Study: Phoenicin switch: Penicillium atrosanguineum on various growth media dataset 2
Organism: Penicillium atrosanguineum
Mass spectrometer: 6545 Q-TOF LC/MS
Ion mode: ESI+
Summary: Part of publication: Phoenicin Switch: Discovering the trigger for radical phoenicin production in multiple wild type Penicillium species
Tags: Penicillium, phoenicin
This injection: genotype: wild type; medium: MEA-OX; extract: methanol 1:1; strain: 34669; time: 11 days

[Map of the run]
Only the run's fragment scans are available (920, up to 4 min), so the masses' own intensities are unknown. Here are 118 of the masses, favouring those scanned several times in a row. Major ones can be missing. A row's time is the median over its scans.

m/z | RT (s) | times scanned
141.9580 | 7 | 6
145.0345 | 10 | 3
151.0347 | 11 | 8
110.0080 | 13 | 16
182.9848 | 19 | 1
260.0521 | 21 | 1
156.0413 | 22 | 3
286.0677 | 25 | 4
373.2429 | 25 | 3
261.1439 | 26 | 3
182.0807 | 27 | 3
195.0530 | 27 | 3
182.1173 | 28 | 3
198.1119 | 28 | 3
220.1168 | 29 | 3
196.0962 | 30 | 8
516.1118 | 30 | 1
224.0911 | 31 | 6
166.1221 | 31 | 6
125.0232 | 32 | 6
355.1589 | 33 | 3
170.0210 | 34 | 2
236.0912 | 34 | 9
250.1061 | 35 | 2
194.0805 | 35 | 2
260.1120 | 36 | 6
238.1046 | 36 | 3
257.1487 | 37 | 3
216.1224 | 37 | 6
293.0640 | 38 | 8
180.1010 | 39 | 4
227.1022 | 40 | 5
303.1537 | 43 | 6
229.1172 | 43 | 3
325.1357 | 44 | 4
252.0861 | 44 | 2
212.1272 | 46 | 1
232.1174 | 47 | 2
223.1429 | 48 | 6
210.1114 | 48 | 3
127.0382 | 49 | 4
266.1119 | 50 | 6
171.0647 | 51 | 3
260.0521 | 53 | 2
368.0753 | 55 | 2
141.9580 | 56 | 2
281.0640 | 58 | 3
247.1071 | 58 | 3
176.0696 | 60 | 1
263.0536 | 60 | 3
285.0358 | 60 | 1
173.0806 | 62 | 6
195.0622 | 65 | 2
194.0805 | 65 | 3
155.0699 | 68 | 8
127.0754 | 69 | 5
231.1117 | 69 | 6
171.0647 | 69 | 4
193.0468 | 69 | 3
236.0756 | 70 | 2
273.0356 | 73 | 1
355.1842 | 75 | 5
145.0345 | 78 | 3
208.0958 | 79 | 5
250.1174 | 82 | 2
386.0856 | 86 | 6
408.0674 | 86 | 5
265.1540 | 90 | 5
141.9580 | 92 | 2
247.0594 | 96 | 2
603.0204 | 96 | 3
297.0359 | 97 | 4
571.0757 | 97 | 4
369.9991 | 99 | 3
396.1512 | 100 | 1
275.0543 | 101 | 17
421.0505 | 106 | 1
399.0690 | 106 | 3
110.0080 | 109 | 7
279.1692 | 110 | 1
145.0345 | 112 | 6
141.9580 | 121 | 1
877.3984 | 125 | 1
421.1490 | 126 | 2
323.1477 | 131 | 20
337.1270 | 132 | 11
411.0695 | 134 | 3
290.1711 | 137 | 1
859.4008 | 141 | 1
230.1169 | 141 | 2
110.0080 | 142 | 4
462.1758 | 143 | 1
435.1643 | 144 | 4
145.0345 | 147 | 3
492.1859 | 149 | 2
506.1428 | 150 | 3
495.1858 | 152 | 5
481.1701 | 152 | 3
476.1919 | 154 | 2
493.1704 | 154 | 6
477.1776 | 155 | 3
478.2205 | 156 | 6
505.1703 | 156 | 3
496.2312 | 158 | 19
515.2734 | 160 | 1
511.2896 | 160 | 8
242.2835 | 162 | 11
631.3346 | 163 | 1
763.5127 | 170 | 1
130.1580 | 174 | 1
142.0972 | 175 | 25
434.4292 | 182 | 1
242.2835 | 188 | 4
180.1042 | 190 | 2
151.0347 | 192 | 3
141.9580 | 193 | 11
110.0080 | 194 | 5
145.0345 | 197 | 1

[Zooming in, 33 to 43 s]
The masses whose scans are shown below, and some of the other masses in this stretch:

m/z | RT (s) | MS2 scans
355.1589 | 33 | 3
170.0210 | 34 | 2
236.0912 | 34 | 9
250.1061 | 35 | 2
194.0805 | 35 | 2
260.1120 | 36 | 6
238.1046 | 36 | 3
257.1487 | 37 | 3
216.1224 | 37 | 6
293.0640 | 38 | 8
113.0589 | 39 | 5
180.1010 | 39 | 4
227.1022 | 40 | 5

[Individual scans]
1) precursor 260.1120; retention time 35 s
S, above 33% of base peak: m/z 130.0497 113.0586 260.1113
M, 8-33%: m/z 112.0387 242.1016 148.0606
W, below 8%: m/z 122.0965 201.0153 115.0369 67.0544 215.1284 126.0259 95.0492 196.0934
Ion C11H18NO6+, likely [M+H]+ of C11H17NO6; structure open. Confidence 0.80.
Peak assignments: 112.0387 C5H6NO2+ (C6H12O4 lost) | 113.0586 C6H9O2+ (C5H9NO4 lost) | 115.0369 C5H7O3+ (C6H11NO3 lost) | 122.0965 C8H12N+ (C3H6O6 lost) | 130.0497 C5H8NO3+ (C6H10O3 lost) | 148.0606 C5H10NO4+ (C6H8O2 lost) | 242.1016 C11H16NO5+ (H2O lost) | 260.1113 precursor

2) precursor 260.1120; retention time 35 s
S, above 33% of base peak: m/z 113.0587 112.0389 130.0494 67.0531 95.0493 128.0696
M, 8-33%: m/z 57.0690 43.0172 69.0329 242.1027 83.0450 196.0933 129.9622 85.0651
Best ion formula, uncertain: C11H18NO6+. Confidence 0.73.
Peak assignments: 43.0172 C2H3O+ | 57.0690 C4H9+ | 67.0531 C5H7+ (C6H11NO6 lost) | 69.0329 C4H5O+ (C7H13NO5 lost) | 85.0651 C5H9O+ (C6H9NO5 lost) | 95.0493 C6H7O+ (C5H11NO5 lost) | 112.0389 C5H6NO2+ (C6H12O4 lost) | 113.0587 C6H9O2+ (C5H9NO4 lost) | 128.0696 C6H10NO2+ (C5H8O4 lost) | 130.0494 C5H8NO3+ (C6H10O3 lost) | 242.1027 C11H16NO5+ (H2O lost)

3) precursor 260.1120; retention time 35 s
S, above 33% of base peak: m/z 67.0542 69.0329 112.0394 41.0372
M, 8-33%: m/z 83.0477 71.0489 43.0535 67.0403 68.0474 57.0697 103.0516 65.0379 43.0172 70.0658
Best ion formula, uncertain: C11H18NO6+. Confidence 0.66.
Peak assignments: 41.0372 C3H5+ | 43.0172 C2H3O+ | 43.0535 C3H7+ | 57.0697 C4H9+ | 65.0379 C5H5+ (C6H13NO6 lost) | 67.0542 C5H7+ (C6H11NO6 lost) | 68.0474 C4H6N+ (C7H12O6 lost) | 69.0329 C4H5O+ (C7H13NO5 lost) | 70.0658 C4H8N+ (C7H10O6 lost) | 71.0489 C4H7O+ (C7H11NO5 lost) | 83.0477 C5H7O+ (C6H11NO5 lost) | 112.0394 C5H6NO2+ (C6H12O4 lost)

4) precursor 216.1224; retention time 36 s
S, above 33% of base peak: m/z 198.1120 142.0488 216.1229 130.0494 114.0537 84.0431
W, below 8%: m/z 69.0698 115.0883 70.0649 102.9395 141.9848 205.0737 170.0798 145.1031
Ion C10H18NO4+, likely [M+H]+ of C10H17NO4; structure open. Confidence 0.98.
Candidates for C10H17NO4 [M+H]+, with the chance of each: CC(C)(O)CCN1C(=O)CCC1C(=O)O 0.24 | 1-(5-hydroxypentyl)-5-oxopyrrolidine-2-carboxylic acid, O=C(O)C1CCC(=O)N1CCCCCO 0.06 | something else 0.70
Peak assignments: 69.0698 C5H9+ (C5H9NO4 lost) | 84.0431 C4H6NO+ (C6H12O3 lost) | 114.0537 C5H8NO2+ (C5H10O2 lost) | 130.0494 C5H8NO3+ (C5H10O lost) | 142.0488 C6H8NO3+ (C4H10O lost) | 198.1120 C10H16NO3+ (H2O lost) | 216.1229 precursor

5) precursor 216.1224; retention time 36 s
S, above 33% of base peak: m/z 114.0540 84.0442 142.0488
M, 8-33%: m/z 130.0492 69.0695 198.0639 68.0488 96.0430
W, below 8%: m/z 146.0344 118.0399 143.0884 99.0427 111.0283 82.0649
[M+H]+ of C10H17NO4; best candidate, uncertain: CC(C)(O)CCN1C(=O)CCC1C(=O)O. Confidence 0.66. Likely class: Carboxylic acids and derivatives.
Candidates for C10H17NO4 [M+H]+, with the chance of each: CC(C)(O)CCN1C(=O)CCC1C(=O)O 0.66 | COCC(C)CN1C(=O)CCC1C(=O)O 0.03 | something else 0.31
Peak assignments: 68.0488 C4H6N+ (C6H12O4 lost) | 69.0695 C5H9+ (C5H9NO4 lost) | 84.0442 C4H6NO+ (C6H12O3 lost) | 96.0430 C5H6NO+ (C5H12O3 lost) | 99.0427 C5H7O2+ (C5H11NO2 lost) | 114.0540 C5H8NO2+ (C5H10O2 lost) | 130.0492 C5H8NO3+ (C5H10O lost) | 142.0488 C6H8NO3+ (C4H10O lost)

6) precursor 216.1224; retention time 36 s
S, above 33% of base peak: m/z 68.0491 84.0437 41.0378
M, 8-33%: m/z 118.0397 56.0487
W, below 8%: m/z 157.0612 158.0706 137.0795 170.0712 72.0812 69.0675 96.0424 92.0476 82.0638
Ion C10H18NO4+, likely [M+H]+ of C10H17NO4; structure open. Confidence 0.95. Likely class: Carboxylic acids and derivatives.
Candidates for C10H17NO4 [M+H]+, with the chance of each: 1-(5-hydroxypentyl)-5-oxopyrrolidine-2-carboxylic acid, O=C(O)C1CCC(=O)N1CCCCCO 0.35 | CC(C)(O)CCN1C(=O)CCC1C(=O)O 0.03 | something else 0.62
Peak assignments: 41.0378 C3H5+ (C7H13NO4 lost) | 56.0487 C3H6N+ (C7H12O4 lost) | 68.0491 C4H6N+ (C6H12O4 lost) | 72.0812 C4H10N+ (C6H8O4 lost) | 84.0437 C4H6NO+ (C6H12O3 lost) | 96.0424 C5H6NO+ (C5H12O3 lost) | 137.0795 C5H13O4+ (C5H5N lost)

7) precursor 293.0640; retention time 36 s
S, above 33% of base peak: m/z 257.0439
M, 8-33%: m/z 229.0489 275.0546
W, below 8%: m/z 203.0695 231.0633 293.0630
Ion C14H13O7+, likely [M+H]+ of C14H12O7; structure open. Confidence 0.99.
Peak assignments: 203.0695 C12H11O3+ (C2H2O4 lost) | 229.0489 C13H9O4+ (CH2O2 + H2O lost) | 231.0633 C13H11O4+ (CH2O3 lost) | 257.0439 C14H9O5+ (2 H2O lost) | 275.0546 C14H11O6+ (H2O lost) | 293.0630 precursor

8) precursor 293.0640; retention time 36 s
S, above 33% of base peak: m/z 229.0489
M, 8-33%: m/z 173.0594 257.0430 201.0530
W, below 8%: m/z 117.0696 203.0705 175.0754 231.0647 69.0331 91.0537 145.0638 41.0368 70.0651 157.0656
Ion C14H13O7+, likely [M+H]+ of C14H12O7; structure open. Confidence 0.98.
Peak assignments: 69.0331 C4H5O+ | 91.0537 C7H7+ | 117.0696 C9H9+ (C5H4O7 lost) | 145.0638 C10H9O+ (C4H4O6 lost) | 173.0594 C11H9O2+ (C3H4O5 lost) | 175.0754 C11H11O2+ (C3H2O5 lost) | 201.0530 C12H9O3+ (C2H4O4 lost) | 203.0705 C12H11O3+ (C2H2O4 lost) | 229.0489 C13H9O4+ (CH2O2 + H2O lost) | 231.0647 C13H11O4+ (CH2O3 lost) | 257.0430 C14H9O5+ (2 H2O lost)

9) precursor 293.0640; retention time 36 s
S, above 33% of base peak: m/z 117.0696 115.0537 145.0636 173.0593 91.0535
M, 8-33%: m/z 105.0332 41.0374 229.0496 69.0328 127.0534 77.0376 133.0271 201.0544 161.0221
Ion C14H13O7+, likely [M+H]+ of C14H12O7; structure open. Confidence 0.96.
Peak assignments: 41.0374 C3H5+ | 69.0328 C4H5O+ | 77.0376 C6H5+ | 91.0535 C7H7+ | 105.0332 C7H5O+ (C7H8O6 lost) | 115.0537 C9H7+ (C5H6O7 lost) | 117.0696 C9H9+ (C5H4O7 lost) | 127.0534 C10H7+ (C4H6O7 lost) | 133.0271 C8H5O2+ (C6H8O5 lost) | 145.0636 C10H9O+ (C4H4O6 lost) | 161.0221 C9H5O3+ (C5H8O4 lost) | 173.0593 C11H9O2+ (C3H4O5 lost) | 201.0544 C12H9O3+ (C2H4O4 lost) | 229.0496 C13H9O4+ (CH2O2 + H2O lost)

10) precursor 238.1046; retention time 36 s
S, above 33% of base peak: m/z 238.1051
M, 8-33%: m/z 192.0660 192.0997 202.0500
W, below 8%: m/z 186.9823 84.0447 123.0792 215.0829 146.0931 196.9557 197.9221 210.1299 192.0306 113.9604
Elutes with scan 5, and together they fit one molecule, C10H17NO4, as [M+H]+ there and [M+Na]+ here. That would make the ion C10H17NNaO4+.

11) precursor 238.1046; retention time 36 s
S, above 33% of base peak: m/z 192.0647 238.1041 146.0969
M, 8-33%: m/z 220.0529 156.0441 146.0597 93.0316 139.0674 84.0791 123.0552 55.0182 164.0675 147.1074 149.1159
Appears at about the same time as scan 5, and the two masses fit one molecule, C10H17NO4, as [M+H]+ there and [M+Na]+ here. That would make the ion C10H17NNaO4+.
Peak assignments: 55.0182 C3H3O+ (C7H14NNaO3 lost) | 84.0791 C5H10N+ (C5H7NaO4 lost) | 146.0597 C9H8NO+ | 146.0969 C10H12N+ | 164.0675 C7H11NNaO2+ (C3H6O2 lost) | 192.0647 C8H11NNaO3+ (C2H6O lost) | 238.1041 precursor

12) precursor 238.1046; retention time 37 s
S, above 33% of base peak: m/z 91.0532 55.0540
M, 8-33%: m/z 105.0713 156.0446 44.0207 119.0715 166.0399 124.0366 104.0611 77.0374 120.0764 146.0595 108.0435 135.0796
Elutes with scan 5, and together they fit one molecule, C10H17NO4, as [M+H]+ there and [M+Na]+ here. The ion is then C10H17NNaO4+.
Peak assignments: 55.0540 C4H7+ (C6H10NNaO4 lost) | 105.0713 C8H9+ | 119.0715 C5H11O3+ (C5H6NNaO lost) | 120.0764 C6H11NNa+ (C4H6O4 lost) | 124.0366 C4H7NNaO2+ (C6H10O2 lost) | 135.0796 C9H11O+ | 146.0595 C9H8NO+

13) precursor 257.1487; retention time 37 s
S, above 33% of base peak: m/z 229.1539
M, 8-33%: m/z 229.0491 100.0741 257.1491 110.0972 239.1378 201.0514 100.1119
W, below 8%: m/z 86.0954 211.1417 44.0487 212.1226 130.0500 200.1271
Ion C12H21N2O4+, likely [M+H]+ of C12H20N2O4; structure open. Confidence 0.73. Likely class: Carboxylic acids and derivatives.
Peak assignments: 44.0487 C2H6N+ | 86.0954 C5H12N+ (C7H9NO4 lost) | 100.0741 C5H10NO+ (C7H11NO3 lost) | 100.1119 C6H14N+ (C6H7NO4 lost) | 110.0972 C7H12N+ (C5H9NO4 lost) | 130.0500 C5H8NO3+ (C7H13NO lost) | 200.1271 C10H18NO3+ (C2H3NO lost) | 211.1417 C11H19N2O2+ (CH2O2 lost) | 229.1539 C11H21N2O3+ (CO lost) | 239.1378 C12H19N2O3+ (H2O lost) | 257.1491 precursor

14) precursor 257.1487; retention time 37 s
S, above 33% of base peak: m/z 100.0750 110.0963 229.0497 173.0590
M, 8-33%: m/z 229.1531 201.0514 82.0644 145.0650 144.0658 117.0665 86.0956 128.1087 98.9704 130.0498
Ion C12H21N2O4+, likely [M+H]+ of C12H20N2O4; structure open. This scan alone may not settle the call. Confidence 0.71.
Peak assignments: 82.0644 C5H8N+ (C7H13NO4 lost) | 86.0956 C5H12N+ (C7H9NO4 lost) | 100.0750 C5H10NO+ (C7H11NO3 lost) | 110.0963 C7H12N+ (C5H9NO4 lost) | 117.0665 C4H9N2O2+ (C8H12O2 lost) | 130.0498 C5H8NO3+ (C7H13NO lost) | 144.0658 C6H10NO3+ (C6H11NO lost) | 145.0650 C10H9O+ | 229.1531 C11H21N2O3+ (CO lost)

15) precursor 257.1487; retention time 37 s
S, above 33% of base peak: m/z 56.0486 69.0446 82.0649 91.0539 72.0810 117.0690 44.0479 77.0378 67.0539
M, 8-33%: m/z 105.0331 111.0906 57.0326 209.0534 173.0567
Best ion formula, uncertain: C12H21N2O4+. This scan alone may not settle the call. Confidence 0.73.
Peak assignments: 44.0479 C2H6N+ | 56.0486 C3H6N+ | 57.0326 C3H5O+ | 67.0539 C5H7+ (C7H14N2O4 lost) | 69.0446 C3H5N2+ (C9H16O4 lost) | 72.0810 C4H10N+ (C8H11NO4 lost) | 77.0378 C6H5+ (C6H16N2O4 lost) | 82.0649 C5H8N+ (C7H13NO4 lost) | 91.0539 C7H7+ (C5H14N2O4 lost) | 105.0331 C7H5O+ | 111.0906 C6H11N2+ (C6H10O4 lost) | 117.0690 C9H9+ | 173.0567 C6H9N2O4+ (C6H12 lost)

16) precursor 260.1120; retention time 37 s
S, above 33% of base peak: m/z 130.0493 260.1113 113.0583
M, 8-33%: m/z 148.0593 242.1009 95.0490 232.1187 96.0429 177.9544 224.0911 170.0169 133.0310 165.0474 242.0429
Ion C11H18NO6+, likely [M+H]+ of C11H17NO6; structure open. Confidence 0.77.
Peak assignments: 95.0490 C6H7O+ (C5H11NO5 lost) | 96.0429 C5H6NO+ (C6H12O5 lost) | 113.0583 C6H9O2+ (C5H9NO4 lost) | 130.0493 C5H8NO3+ (C6H10O3 lost) | 148.0593 C5H10NO4+ (C6H8O2 lost) | 224.0911 C11H14NO4+ (2 H2O lost) | 232.1187 C10H18NO5+ (CO lost) | 242.1009 C11H16NO5+ (H2O lost) | 260.1113 precursor

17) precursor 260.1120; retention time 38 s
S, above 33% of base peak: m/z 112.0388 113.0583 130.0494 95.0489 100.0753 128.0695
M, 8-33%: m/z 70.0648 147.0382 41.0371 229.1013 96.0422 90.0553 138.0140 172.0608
Best ion formula, uncertain: C11H18NO6+. Confidence 0.79.
Peak assignments: 41.0371 C3H5+ | 70.0648 C4H8N+ (C7H10O6 lost) | 90.0553 C3H8NO2+ (C8H10O4 lost) | 95.0489 C6H7O+ (C5H11NO5 lost) | 100.0753 C5H10NO+ (C6H8O5 lost) | 112.0388 C5H6NO2+ (C6H12O4 lost) | 113.0583 C6H9O2+ (C5H9NO4 lost) | 128.0695 C6H10NO2+ (C5H8O4 lost) | 130.0494 C5H8NO3+ (C6H10O3 lost) | 172.0608 C7H10NO4+ (C4H8O2 lost)

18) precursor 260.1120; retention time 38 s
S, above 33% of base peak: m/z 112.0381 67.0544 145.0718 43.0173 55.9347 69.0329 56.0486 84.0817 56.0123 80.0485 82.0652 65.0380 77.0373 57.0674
Best ion formula, uncertain: C11H18NO6+. Confidence 0.57.
Peak assignments: 43.0173 C2H3O+ | 56.0123 C2H2NO+ | 56.0486 C3H6N+ | 65.0380 C5H5+ (C6H13NO6 lost) | 67.0544 C5H7+ (C6H11NO6 lost) | 69.0329 C4H5O+ (C7H13NO5 lost) | 77.0373 C6H5+ (C5H13NO6 lost) | 80.0485 C5H6N+ (C6H12O6 lost) | 82.0652 C5H8N+ (C6H10O6 lost) | 84.0817 C5H10N+ (C6H8O6 lost) | 112.0381 C5H6NO2+ (C6H12O4 lost)

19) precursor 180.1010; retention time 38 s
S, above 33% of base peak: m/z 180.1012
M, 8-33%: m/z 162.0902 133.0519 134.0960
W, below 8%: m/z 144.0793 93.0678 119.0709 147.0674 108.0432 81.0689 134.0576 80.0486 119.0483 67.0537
Ion C10H14NO2+, likely [M+H]+ of C10H13NO2; structure open. Confidence 0.91.
Peak assignments: 67.0537 C5H7+ (C5H7NO2 lost) | 80.0486 C5H6N+ (C5H8O2 lost) | 81.0689 C6H9+ (C4H5NO2 lost) | 93.0678 C7H9+ (C3H5NO2 lost) | 108.0432 C6H6NO+ (C4H8O lost) | 119.0483 C8H7O+ (C2H7NO lost) | 134.0960 C9H12N+ (CH2O2 lost) | 144.0793 C10H10N+ (2 H2O lost) | 162.0902 C10H12NO+ (H2O lost) | 180.1012 precursor

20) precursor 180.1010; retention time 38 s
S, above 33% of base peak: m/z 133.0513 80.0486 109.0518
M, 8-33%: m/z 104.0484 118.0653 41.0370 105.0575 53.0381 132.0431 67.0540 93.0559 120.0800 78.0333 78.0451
Ion C10H14NO2+, likely [M+H]+ of C10H13NO2; structure open. Confidence 0.92.
Peak assignments: 41.0370 C3H5+ (C7H9NO2 lost) | 53.0381 C4H5+ (C6H9NO2 lost) | 67.0540 C5H7+ (C5H7NO2 lost) | 78.0333 C5H4N+ (C5H10O2 lost) | 80.0486 C5H6N+ (C5H8O2 lost) | 104.0484 C7H6N+ (C3H8O2 lost) | 118.0653 C8H8N+ (C2H6O2 lost) | 120.0800 C8H10N+ (C2H4O2 lost) | 132.0431 C8H6NO+

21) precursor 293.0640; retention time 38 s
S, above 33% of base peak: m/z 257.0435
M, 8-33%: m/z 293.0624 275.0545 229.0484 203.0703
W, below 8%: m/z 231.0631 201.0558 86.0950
Ion C14H13O7+, likely [M+H]+ of C14H12O7; structure open. Confidence 0.99.
Peak assignments: 203.0703 C12H11O3+ (C2H2O4 lost) | 229.0484 C13H9O4+ (CH2O2 + H2O lost) | 231.0631 C13H11O4+ (CH2O3 lost) | 257.0435 C14H9O5+ (2 H2O lost) | 275.0545 C14H11O6+ (H2O lost) | 293.0624 precursor

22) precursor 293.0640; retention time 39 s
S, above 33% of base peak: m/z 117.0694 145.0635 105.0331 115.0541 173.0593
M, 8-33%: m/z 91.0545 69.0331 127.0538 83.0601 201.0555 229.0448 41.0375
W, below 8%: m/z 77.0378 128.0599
Ion C14H13O7+, likely [M+H]+ of C14H12O7; structure open. Confidence 0.95.
Peak assignments: 41.0375 C3H5+ | 69.0331 C4H5O+ | 77.0378 C6H5+ | 91.0545 C7H7+ | 105.0331 C7H5O+ (C7H8O6 lost) | 115.0541 C9H7+ (C5H6O7 lost) | 117.0694 C9H9+ (C5H4O7 lost) | 127.0538 C10H7+ (C4H6O7 lost) | 145.0635 C10H9O+ (C4H4O6 lost) | 173.0593 C11H9O2+ (C3H4O5 lost) | 201.0555 C12H9O3+ (C2H4O4 lost)

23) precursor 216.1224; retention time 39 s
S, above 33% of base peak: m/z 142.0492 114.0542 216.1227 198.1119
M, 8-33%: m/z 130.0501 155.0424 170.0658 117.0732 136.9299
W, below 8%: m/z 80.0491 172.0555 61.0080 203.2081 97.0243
Ion C10H18NO4+, likely [M+H]+ of C10H17NO4; structure open. Confidence 0.94.
Candidates for C10H17NO4 [M+H]+, with the chance of each: CC(C)(O)CCN1C(=O)CCC1C(=O)O 0.24 | 1-(5-hydroxypentyl)-5-oxopyrrolidine-2-carboxylic acid, O=C(O)C1CCC(=O)N1CCCCCO 0.06 | something else 0.70
Peak assignments: 80.0491 C5H6N+ (C5H12O4 lost) | 114.0542 C5H8NO2+ (C5H10O2 lost) | 130.0501 C5H8NO3+ (C5H10O lost) | 142.0492 C6H8NO3+ (C4H10O lost) | 198.1119 C10H16NO3+ (H2O lost) | 216.1227 precursor

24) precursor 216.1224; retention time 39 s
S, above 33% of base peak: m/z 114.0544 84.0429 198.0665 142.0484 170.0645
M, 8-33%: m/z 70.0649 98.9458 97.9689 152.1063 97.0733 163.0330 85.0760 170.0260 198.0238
Ion C10H18NO4+, likely [M+H]+ of C10H17NO4; structure open. Confidence 0.82.
Candidates for C10H17NO4 [M+H]+, with the chance of each: diethyl (3S,4R)-pyrrolidine-3,4-dicarboxylate, CCOC(=O)C1CNCC1C(=O)OCC 0.14 | CCOC(=O)C(=CN(C)C)C(=O)OCC 0.05 | something else 0.81
Peak assignments: 70.0649 C4H8N+ (C6H10O4 lost) | 84.0429 C4H6NO+ (C6H12O3 lost) | 114.0544 C5H8NO2+ (C5H10O2 lost) | 142.0484 C6H8NO3+ (C4H10O lost) | 152.1063 C9H14NO+ (CH2O2 + H2O lost)

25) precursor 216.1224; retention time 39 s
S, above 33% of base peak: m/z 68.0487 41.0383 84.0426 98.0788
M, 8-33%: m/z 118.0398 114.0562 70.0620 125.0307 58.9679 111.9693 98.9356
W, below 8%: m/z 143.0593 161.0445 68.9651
Ion C10H18NO4+, likely [M+H]+ of C10H17NO4; structure open. Confidence 0.91. Likely class: Carboxylic acids and derivatives.
Candidates for C10H17NO4 [M+H]+, with the chance of each: 1-(5-hydroxypentyl)-5-oxopyrrolidine-2-carboxylic acid, O=C(O)C1CCC(=O)N1CCCCCO 0.35 | CC(C)(O)CCN1C(=O)CCC1C(=O)O 0.03 | something else 0.62
Peak assignments: 41.0383 C3H5+ (C7H13NO4 lost) | 68.0487 C4H6N+ (C6H12O4 lost) | 84.0426 C4H6NO+ (C6H12O3 lost) | 114.0562 C5H8NO2+ (C5H10O2 lost)

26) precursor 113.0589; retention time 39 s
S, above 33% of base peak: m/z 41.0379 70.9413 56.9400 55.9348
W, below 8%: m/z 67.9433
Best ion formula, uncertain: C6H9O2+. Much of the strong signal is not assigned to this ion.

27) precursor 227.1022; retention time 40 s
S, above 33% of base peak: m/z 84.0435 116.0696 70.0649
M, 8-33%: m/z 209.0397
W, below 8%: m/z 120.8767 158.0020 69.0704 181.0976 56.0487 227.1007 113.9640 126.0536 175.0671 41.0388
C10H14N2O4, [M+H]+: PyroGlu-Pro or an isomer (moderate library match). O=C1CCC(C(=O)N2CCCC2C(=O)O)N1. (Organic acids and derivatives / Carboxylic acids and derivatives).
Peak assignments: 56.0487 C3H6N+ (C7H9NO4 lost) | 70.0649 C4H8N+ (C6H7NO4 lost) | 84.0435 C4H6NO+ (C6H9NO3 lost) | 116.0696 C5H10NO2+ (C5H5NO2 lost) | 181.0976 C9H13N2O2+ (CH2O2 lost) | 227.1007 precursor

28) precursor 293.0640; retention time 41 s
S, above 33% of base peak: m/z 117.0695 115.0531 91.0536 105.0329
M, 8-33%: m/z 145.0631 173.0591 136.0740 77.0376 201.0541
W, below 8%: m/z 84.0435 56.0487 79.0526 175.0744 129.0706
Ion C14H13O7+, likely [M+H]+ of C14H12O7; structure open. This scan alone may not settle the call. Confidence 0.92.
Peak assignments: 77.0376 C6H5+ | 79.0526 C6H7+ | 91.0536 C7H7+ | 105.0329 C7H5O+ (C7H8O6 lost) | 115.0531 C9H7+ (C5H6O7 lost) | 117.0695 C9H9+ (C5H4O7 lost) | 129.0706 C10H9+ (C4H4O7 lost) | 145.0631 C10H9O+ (C4H4O6 lost) | 173.0591 C11H9O2+ (C3H4O5 lost) | 175.0744 C11H11O2+ (C3H2O5 lost) | 201.0541 C12H9O3+ (C2H4O4 lost)

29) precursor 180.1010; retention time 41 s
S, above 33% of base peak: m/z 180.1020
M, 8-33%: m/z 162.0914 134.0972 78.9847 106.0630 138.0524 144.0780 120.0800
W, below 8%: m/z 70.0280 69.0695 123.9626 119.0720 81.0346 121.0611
Ion C10H14NO2+, likely [M+H]+ of C10H13NO2; structure open. Confidence 0.84.
Peak assignments: 69.0695 C5H9+ (C5H5NO2 lost) | 70.0280 C3H4NO+ (C7H10O lost) | 81.0346 C5H5O+ (C5H9NO lost) | 106.0630 C7H8N+ (C3H6O2 lost) | 120.0800 C8H10N+ (C2H4O2 lost) | 134.0972 C9H12N+ (CH2O2 lost) | 162.0914 C10H12NO+ (H2O lost) | 180.1020 precursor

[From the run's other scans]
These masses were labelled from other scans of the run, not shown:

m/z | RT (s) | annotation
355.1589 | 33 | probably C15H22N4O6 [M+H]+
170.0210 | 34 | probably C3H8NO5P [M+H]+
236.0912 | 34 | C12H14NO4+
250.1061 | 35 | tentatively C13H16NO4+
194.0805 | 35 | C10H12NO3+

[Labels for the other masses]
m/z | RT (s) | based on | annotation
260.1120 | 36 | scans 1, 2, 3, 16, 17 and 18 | probably C11H17NO6 [M+H]+
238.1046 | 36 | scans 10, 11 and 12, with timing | probably [M+Na]+ of the molecule that gives 216.1224 (tentatively CC(C)(O)CCN1C(=O)CCC1C(=O)O)
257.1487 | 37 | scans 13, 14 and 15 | probably C12H20N2O4 [M+H]+
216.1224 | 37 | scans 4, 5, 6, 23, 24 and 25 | tentatively CC(C)(O)CCN1C(=O)CCC1C(=O)O, C10H17NO4 [M+H]+
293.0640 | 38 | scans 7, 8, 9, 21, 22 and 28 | probably C14H12O7 [M+H]+
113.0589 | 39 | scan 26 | tentatively C6H9O2+ (the spectrum may be mixed)
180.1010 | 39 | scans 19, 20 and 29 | probably C10H13NO2 [M+H]+
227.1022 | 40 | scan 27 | tentatively PyroGlu-Pro or an isomer, C10H14N2O4 [M+H]+

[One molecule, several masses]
- At 37 s, 2 masses probably come from one molecule, tentatively CC(C)(O)CCN1C(=O)CCC1C(=O)O (C10H17NO4): 216.1224 [M+H]+ and 238.1046 [M+Na]+.